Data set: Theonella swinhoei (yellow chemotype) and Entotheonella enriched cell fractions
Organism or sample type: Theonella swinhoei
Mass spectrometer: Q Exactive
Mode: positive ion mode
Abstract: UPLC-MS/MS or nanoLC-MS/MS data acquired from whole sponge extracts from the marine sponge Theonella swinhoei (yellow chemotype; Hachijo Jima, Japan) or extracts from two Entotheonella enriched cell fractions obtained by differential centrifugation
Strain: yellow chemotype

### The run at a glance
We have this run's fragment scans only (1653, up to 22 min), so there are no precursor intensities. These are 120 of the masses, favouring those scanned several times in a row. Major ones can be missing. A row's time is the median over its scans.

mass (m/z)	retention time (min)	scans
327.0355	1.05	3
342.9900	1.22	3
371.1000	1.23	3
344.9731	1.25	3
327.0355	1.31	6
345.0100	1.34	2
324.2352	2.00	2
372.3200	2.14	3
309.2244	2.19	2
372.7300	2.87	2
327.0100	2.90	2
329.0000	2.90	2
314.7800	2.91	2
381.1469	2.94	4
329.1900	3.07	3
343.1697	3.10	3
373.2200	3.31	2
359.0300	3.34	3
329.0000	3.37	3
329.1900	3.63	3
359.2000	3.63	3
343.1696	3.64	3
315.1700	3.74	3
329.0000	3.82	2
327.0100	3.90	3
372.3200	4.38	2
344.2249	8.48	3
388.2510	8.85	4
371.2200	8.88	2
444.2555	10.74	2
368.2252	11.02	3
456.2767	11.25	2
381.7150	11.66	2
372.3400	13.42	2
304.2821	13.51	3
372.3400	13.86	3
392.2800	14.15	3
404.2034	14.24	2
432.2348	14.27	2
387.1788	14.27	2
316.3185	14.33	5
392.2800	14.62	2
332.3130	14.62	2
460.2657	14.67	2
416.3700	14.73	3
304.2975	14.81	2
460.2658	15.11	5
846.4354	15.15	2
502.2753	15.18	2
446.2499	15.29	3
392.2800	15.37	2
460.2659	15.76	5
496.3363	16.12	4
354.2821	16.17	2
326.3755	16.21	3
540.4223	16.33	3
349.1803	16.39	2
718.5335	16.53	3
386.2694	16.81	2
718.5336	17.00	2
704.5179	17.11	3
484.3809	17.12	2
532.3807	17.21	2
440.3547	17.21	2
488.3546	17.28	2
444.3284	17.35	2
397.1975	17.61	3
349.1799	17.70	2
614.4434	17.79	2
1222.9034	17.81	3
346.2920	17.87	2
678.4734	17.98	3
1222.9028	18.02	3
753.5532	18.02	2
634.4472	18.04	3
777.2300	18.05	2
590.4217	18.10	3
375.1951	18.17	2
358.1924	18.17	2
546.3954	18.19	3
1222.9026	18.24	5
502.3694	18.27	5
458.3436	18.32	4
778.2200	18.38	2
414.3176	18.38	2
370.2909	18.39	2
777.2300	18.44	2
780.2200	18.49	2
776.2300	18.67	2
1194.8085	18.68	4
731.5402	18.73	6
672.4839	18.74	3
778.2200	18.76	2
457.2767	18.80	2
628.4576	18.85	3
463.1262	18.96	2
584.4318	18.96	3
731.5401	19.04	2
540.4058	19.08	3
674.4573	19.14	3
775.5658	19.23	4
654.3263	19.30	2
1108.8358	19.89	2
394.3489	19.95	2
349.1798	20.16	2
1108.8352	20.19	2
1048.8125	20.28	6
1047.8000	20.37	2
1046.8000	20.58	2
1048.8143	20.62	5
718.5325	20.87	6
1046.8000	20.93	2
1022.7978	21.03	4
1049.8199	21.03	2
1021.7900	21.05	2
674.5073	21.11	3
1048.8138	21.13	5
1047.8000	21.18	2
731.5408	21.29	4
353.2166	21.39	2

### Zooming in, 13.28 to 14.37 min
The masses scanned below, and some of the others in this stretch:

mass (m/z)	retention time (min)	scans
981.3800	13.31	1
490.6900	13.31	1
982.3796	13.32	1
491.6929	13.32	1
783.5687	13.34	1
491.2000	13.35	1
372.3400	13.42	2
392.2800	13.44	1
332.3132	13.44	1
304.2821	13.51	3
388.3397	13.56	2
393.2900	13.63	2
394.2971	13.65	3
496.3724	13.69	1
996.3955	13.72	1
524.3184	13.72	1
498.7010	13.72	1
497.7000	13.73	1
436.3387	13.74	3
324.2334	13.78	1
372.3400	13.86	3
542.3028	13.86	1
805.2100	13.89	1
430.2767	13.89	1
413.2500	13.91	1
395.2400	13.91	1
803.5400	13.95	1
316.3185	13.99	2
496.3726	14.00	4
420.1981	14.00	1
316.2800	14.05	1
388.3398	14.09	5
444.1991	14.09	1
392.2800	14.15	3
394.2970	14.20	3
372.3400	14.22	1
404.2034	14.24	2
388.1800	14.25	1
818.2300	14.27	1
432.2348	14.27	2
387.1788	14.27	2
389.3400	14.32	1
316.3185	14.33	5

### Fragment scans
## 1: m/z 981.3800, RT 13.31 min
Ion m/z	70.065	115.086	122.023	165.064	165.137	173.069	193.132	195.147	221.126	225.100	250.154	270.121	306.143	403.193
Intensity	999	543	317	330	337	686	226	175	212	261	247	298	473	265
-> By mass alone: 165.137 C10H17N2+, 115.086 C5H11N2O+, 70.065 C4H8N+.

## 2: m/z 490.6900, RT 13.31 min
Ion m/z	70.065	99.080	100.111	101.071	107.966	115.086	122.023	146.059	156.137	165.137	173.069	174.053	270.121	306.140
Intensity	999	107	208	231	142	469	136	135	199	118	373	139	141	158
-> By mass alone: 165.137 C10H17N2+, 115.086 C5H11N2O+, 101.071 C4H9N2O+, 100.111 C6H14N+, 99.080 C6H11O+, 70.065 C4H8N+.

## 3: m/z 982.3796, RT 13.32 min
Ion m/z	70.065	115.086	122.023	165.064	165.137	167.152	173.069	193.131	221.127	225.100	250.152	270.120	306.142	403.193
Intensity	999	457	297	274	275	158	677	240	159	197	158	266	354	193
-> By mass alone: 165.137 C10H17N2+, 115.086 C5H11N2O+, 70.065 C4H8N+.

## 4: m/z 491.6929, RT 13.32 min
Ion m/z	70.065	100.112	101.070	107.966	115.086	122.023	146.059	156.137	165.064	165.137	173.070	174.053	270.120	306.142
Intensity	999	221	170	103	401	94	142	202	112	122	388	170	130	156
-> By mass alone: 165.137 C10H17N2+, 115.086 C5H11N2O+, 101.070 C4H9N2O+, 100.112 C6H14N+, 70.065 C4H8N+.

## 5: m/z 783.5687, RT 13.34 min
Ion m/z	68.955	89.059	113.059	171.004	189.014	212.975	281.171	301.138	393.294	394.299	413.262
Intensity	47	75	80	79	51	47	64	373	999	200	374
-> By mass alone: 113.059 C6H9O2+, 89.059 C4H9O2+.

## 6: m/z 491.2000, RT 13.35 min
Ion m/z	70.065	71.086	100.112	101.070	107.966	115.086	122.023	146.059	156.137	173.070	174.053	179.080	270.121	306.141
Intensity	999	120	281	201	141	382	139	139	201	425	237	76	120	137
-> By mass alone: 115.086 C5H11N2O+, 101.070 C4H9N2O+, 100.112 C6H14N+, 71.086 C5H11+, 70.065 C4H8N+. Ranked ion formulas (unconfirmed): C25H27N6O5+ 0.09.

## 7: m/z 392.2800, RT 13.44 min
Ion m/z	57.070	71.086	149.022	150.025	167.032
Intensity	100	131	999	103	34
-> Ranked ion formulas (unconfirmed): C20H42NO4S+ 0.85. The first would be C20H41NO4S as [M+H]+. If C20H42NO4S+: fragments: 71.086 C5H11+, 57.070 C4H9+.

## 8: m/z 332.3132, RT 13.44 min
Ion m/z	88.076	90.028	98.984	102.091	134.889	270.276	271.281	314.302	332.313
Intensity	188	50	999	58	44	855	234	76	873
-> Best ion formula, uncertain: C19H42NO3+.

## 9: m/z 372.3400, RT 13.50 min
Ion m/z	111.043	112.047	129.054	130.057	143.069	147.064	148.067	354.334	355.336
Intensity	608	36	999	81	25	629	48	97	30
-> By mass alone: 129.054 C6H9O3+, 111.043 C6H7O2+.

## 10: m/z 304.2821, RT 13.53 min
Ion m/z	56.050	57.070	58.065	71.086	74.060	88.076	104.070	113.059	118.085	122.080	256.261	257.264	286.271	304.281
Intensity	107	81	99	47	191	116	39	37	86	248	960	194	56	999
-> Ion formula C17H38NO3+; adduct and structure open. Likely class: Organonitrogen compounds.
Peaks:
  304.281 precursor
  286.271 C17H36NO2+ (loss of H2O)
  256.261 C16H34NO+ (loss of CH4O2)
  122.080 C4H12NO3+
  118.085 C5H12NO2+
  104.070 C4H10NO2+
  88.076 C4H10NO+
  74.060 C3H8NO+
  71.086 C5H11+
  58.065 C3H8N+
  57.070 C4H9+
  56.050 C3H6N+

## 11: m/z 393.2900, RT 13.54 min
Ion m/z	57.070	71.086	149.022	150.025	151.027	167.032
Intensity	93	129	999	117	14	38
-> By mass alone: 71.086 C5H11+, 57.070 C4H9+.

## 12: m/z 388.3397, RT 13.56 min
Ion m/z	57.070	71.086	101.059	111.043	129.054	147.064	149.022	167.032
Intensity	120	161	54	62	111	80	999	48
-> Ion formula C22H46NO4+; adduct and structure open.

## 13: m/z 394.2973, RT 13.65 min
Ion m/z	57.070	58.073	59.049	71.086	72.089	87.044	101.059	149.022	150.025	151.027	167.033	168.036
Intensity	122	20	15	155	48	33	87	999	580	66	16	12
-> By mass alone: 101.059 C5H9O2+, 71.086 C5H11+, 57.070 C4H9+.

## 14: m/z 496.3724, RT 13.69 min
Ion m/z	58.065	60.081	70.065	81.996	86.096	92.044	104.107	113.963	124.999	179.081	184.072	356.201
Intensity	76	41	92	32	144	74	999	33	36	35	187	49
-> Probably LPC O-17:0, C25H54NO6P, as [M+H]+.
Peaks:
  184.072 C5H15NO4P+
  104.107 C5H14NO+
  86.096 C5H12N+
  70.065 C4H8N+
  60.081 C3H10N+
  58.065 C3H8N+

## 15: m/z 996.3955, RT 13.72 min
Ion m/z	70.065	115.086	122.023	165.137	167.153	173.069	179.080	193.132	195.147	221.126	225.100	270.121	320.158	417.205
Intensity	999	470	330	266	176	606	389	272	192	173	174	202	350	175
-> By mass alone: 167.153 C10H19N2+, 165.137 C10H17N2+, 115.086 C5H11N2O+, 70.065 C4H8N+.

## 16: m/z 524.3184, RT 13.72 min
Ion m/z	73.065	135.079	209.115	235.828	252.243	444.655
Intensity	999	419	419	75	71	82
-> By mass alone: 135.079 C9H11O+, 73.065 C4H9O+. Ranked ion formulas (unconfirmed): C28H46NO8+ 0.49.

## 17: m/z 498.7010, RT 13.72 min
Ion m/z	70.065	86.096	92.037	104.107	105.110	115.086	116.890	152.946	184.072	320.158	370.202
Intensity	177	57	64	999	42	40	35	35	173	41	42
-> By mass alone: 104.107 C5H14NO+, 86.096 C5H12N+, 70.065 C4H8N+.

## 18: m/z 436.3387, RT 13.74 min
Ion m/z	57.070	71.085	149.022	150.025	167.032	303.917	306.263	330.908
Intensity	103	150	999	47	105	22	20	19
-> Ion C26H46NO4+, likely [M+NH4]+ of C26H42O4; structure open. Likely class: Benzene and substituted derivatives.
Structure candidates for C26H42O4 [M+NH4]+, most likely first:
  0.11 Dinonyl phthalate, CCCCCCCCCOC(=O)c1ccccc1C(=O)OCCCCCCCCC
  0.05 Octyl decyl phthalate, CCCCCCCCCCOC(=O)c1ccccc1C(=O)OCCCCCCCC
  0.04 1-O-heptyl 2-O-undecyl benzene-1,2-dicarboxylate, CCCCCCCCCCCOC(=O)c1ccccc1C(=O)OCCCCCCC
  0.03 bis(2-ethylheptyl) benzene-1,2-dicarboxylate, CCCCCC(CC)COC(=O)c1ccccc1C(=O)OCC(CC)CCCCC
  0.77 something else
Peaks:
  167.032 C8H7O4+
  149.022 C8H5O3+
  71.085 C5H11+
  57.070 C4H9+

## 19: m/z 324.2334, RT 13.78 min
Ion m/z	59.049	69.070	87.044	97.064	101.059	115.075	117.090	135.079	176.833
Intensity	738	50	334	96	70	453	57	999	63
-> Ion C15H34NO6+, likely [M+NH4]+ of C15H30O6; structure open.
Peaks:
  135.079 C9H11O+
  117.090 C6H13O2+
  115.075 C6H11O2+
  101.059 C5H9O2+
  97.064 C6H9O+
  87.044 C4H7O2+
  69.070 C5H9+
  59.049 C3H7O+

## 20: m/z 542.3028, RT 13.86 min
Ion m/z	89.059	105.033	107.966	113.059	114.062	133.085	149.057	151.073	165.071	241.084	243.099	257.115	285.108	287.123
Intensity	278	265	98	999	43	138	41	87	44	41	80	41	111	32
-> By mass alone: 113.059 C6H9O2+, 89.059 C4H9O2+. Ranked ion formulas (unconfirmed): C26H44N3O9+ 0.19.

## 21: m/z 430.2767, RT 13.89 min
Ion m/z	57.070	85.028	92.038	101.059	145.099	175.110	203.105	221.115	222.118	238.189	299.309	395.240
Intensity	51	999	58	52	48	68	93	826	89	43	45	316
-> Ion formula C22H40NO7+; adduct and structure open.
Peaks:
  395.240 C22H35O6+ (loss of H2O + NH3)
  221.115 C13H17O3+
  203.105 C13H15O2+
  175.110 C12H15O+
  145.099 C11H13+
  101.059 C5H9O2+
  85.028 C4H5O2+
  57.070 C4H9+

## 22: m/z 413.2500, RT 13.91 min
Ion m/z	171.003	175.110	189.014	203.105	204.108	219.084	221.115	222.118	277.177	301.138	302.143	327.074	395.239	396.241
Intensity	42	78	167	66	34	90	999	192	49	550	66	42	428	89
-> Best ion formula, uncertain: C22H37O7+.
Peaks:
  395.239 C22H35O6+ (loss of H2O)
  221.115 C13H17O3+
  203.105 C13H15O2+
  175.110 C12H15O+

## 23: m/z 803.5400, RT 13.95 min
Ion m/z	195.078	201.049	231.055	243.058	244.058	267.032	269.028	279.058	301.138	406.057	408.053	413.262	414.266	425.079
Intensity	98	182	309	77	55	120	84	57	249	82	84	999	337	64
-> Best ion formula, uncertain: C48H76NaO8+. Likely class: Steroids and steroid derivatives.
Peaks:
  413.262 C24H38NaO4+
  301.138 C16H22NaO4+
  269.028 C11H9O8+
  195.078 C14H11O+

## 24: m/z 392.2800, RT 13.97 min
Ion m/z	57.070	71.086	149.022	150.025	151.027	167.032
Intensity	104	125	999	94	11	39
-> Ranked ion formulas (unconfirmed): C20H42NO4S+ 0.87. The first would be C20H41NO4S as [M+H]+. If C20H42NO4S+: peaks explained: 71.086 C5H11+, 57.070 C4H9+.

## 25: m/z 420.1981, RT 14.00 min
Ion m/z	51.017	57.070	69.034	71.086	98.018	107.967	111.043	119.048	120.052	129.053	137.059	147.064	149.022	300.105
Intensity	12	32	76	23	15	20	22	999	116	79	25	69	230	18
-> Ion C22H30NO7+, likely [M+NH4]+ of C22H26O7; structure open. Likely class: Benzene and substituted derivatives.
Peaks:
  149.022 C8H5O3+
  147.064 C6H11O4+
  129.053 C6H9O3+
  119.048 C8H7O+
  69.034 C4H5O+

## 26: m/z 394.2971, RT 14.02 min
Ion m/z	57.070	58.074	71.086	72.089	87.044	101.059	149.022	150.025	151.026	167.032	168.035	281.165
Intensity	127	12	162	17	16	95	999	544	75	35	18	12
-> By mass alone: 101.059 C5H9O2+, 71.086 C5H11+, 57.070 C4H9+.

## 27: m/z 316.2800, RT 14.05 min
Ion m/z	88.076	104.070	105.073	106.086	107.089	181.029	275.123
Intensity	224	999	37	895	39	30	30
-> By mass alone: 106.086 C4H12NO2+, 104.070 C4H10NO2+, 88.076 C4H10NO+.

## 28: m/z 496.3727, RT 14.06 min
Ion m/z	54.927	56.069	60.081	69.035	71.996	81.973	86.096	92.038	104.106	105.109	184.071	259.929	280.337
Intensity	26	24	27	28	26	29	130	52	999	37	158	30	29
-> Probably LPC O-17:0, C25H54NO6P, as [M+H]+.
Peaks:
  184.071 C5H15NO4P+
  104.106 C5H14NO+
  86.096 C5H12N+

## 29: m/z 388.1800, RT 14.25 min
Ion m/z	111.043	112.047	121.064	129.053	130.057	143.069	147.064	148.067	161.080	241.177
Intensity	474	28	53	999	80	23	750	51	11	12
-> Ion C22H27O6+, likely [M+H]+ of C22H26O6; structure open. What was isolated is the M+1 isotope of that ion.

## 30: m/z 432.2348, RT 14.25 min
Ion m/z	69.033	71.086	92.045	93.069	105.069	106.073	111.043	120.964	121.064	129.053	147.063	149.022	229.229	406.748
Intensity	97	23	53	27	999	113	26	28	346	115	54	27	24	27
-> Ion C24H34NO6+, likely [M+NH4]+ of C24H30O6; structure open.
Peaks:
  147.063 C6H11O4+
  129.053 C6H9O3+
  121.064 C8H9O+
  105.069 C8H9+
  69.033 C4H5O+

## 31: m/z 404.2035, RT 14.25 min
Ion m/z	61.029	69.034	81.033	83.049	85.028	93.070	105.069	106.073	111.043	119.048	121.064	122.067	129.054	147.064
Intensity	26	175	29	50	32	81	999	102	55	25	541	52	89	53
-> Ion C22H30NO6+, likely [M+NH4]+ of C22H26O6; structure open.
Structure candidates for C22H26O6 [M+NH4]+, most likely first:
  0.38 Cc1ccc(C2OC3COC(c4ccc(C)cc4)OC3C(C(O)CO)O2)cc1
  0.09 Cc1ccc(C2OCC(C(O)C(O)C3COC(c4ccc(C)cc4)O3)O2)cc1
  0.04 Cc1ccccc1C1OC2COC(c3ccccc3C)OC2C(C(O)CO)O1
  0.03 Cc1ccc(C2OCC(C3OC(c4ccc(C)cc4)OC3C(O)CO)O2)cc1
  0.46 something else
Peaks:
  147.064 C6H11O4+
  129.054 C6H9O3+
  121.064 C8H9O+
  111.043 C6H7O2+
  105.069 C8H9+
  93.070 C7H9+
  83.049 C5H7O+
  69.034 C4H5O+

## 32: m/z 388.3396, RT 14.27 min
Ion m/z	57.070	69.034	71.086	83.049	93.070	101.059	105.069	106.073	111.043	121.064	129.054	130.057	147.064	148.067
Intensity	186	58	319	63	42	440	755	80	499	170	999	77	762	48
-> Likely Di(2-ethylhexyl) adipate, CCCCC(CC)COC(=O)CCCCC(=O)OCC(CC)CCCC (C22H42O4, [M+NH4]+). Likely class: Fatty Acyls. A better scan would help confirm this.
Structure candidates for C22H42O4 [M+NH4]+, most likely first:
  0.82 Di(2-ethylhexyl) adipate, CCCCC(CC)COC(=O)CCCCC(=O)OCC(CC)CCCC
  0.18 something else
Peaks:
  147.064 C6H11O4+
  129.054 C6H9O3+
  121.064 C8H9O+
  111.043 C6H7O2+
  105.069 C8H9+
  101.059 C5H9O2+
  93.070 C7H9+
  83.049 C5H7O+
  71.086 C5H11+
  69.034 C4H5O+
  57.070 C4H9+ from *CCCC

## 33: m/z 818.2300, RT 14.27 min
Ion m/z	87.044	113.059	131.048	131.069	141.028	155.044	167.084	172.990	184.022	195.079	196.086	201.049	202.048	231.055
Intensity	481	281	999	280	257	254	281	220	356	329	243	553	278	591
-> By mass alone: 155.044 C6H7N2O3+, 141.028 C5H5N2O3+, 113.059 C6H9O2+, 87.044 C4H7O2+.

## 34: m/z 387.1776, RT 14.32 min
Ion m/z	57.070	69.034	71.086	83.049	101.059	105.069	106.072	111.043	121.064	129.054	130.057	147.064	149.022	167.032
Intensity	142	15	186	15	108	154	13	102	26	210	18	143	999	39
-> Best ion formula, uncertain: C22H27O6+.
Peaks:
  149.022 C8H5O3+
  147.064 C6H11O4+
  129.054 C6H9O3+
  111.043 C6H7O2+
  105.069 C8H9+
  101.059 C5H9O2+
  71.086 C5H11+
  57.070 C4H9+

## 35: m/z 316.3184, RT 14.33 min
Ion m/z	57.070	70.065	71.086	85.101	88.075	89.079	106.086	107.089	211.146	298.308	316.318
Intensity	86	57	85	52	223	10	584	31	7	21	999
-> Ion formula C19H42NO2+; adduct and structure open.
Peaks:
  316.318 precursor
  85.101 C6H13+
  71.086 C5H11+
  57.070 C4H9+

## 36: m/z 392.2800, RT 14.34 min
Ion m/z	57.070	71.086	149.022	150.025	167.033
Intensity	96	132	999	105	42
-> Ranked ion formulas (unconfirmed): C20H42NO4S+ 0.85. The first would be C20H41NO4S as [M+H]+. If C20H42NO4S+: fragment formulas: 71.086 C5H11+, 57.070 C4H9+.

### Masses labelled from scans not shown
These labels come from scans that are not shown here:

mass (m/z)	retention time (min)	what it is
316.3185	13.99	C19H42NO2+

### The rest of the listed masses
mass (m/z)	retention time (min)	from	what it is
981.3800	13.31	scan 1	unassigned
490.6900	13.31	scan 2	unassigned
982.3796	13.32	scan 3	unassigned
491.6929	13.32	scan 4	unassigned
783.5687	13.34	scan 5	unassigned
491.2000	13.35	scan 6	unassigned
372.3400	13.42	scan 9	unassigned
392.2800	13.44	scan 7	unassigned
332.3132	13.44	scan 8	tentatively C19H42NO3+
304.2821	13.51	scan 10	C17H38NO3+
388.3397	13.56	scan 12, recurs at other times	probably C22H46NO4+ (perhaps background, or a peak's tail)
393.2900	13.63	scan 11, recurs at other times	unassigned (perhaps background, or a peak's tail)
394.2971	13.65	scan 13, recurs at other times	unassigned (perhaps background, or a peak's tail)
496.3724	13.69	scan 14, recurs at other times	likely LPC O-17:0, C25H54NO6P [M+H]+ (perhaps background, or a peak's tail)
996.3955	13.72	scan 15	unassigned
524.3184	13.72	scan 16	unassigned
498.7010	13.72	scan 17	unassigned
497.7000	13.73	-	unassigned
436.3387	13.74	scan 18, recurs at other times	probably C26H42O4 [M+NH4]+ (perhaps background, or a peak's tail)
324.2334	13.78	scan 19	probably C15H30O6 [M+NH4]+
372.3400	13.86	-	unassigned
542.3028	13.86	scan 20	unassigned
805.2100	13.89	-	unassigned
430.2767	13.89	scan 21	C22H40NO7+
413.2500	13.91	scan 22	tentatively C22H37O7+
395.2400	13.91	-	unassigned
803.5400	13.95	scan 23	tentatively C48H76NaO8+
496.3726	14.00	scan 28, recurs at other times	likely LPC O-17:0, C25H54NO6P [M+H]+ (perhaps background, or a peak's tail)
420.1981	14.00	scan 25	probably C22H26O7 [M+NH4]+
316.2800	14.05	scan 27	unassigned
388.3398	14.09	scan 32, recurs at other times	likely Di(2-ethylhexyl) adipate, C22H42O4 [M+NH4]+, usually a lab contaminant (perhaps background, or a peak's tail)
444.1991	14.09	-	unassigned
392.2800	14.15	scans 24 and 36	unassigned
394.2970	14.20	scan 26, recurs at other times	unassigned (perhaps background, or a peak's tail)
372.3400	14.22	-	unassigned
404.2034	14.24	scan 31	probably C22H26O6 [M+NH4]+
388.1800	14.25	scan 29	perhaps an isotope peak of C22H27O6+
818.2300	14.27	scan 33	unassigned
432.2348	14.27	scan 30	probably C24H30O6 [M+NH4]+
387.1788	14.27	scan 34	tentatively C22H27O6+
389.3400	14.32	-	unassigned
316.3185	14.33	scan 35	C19H42NO2+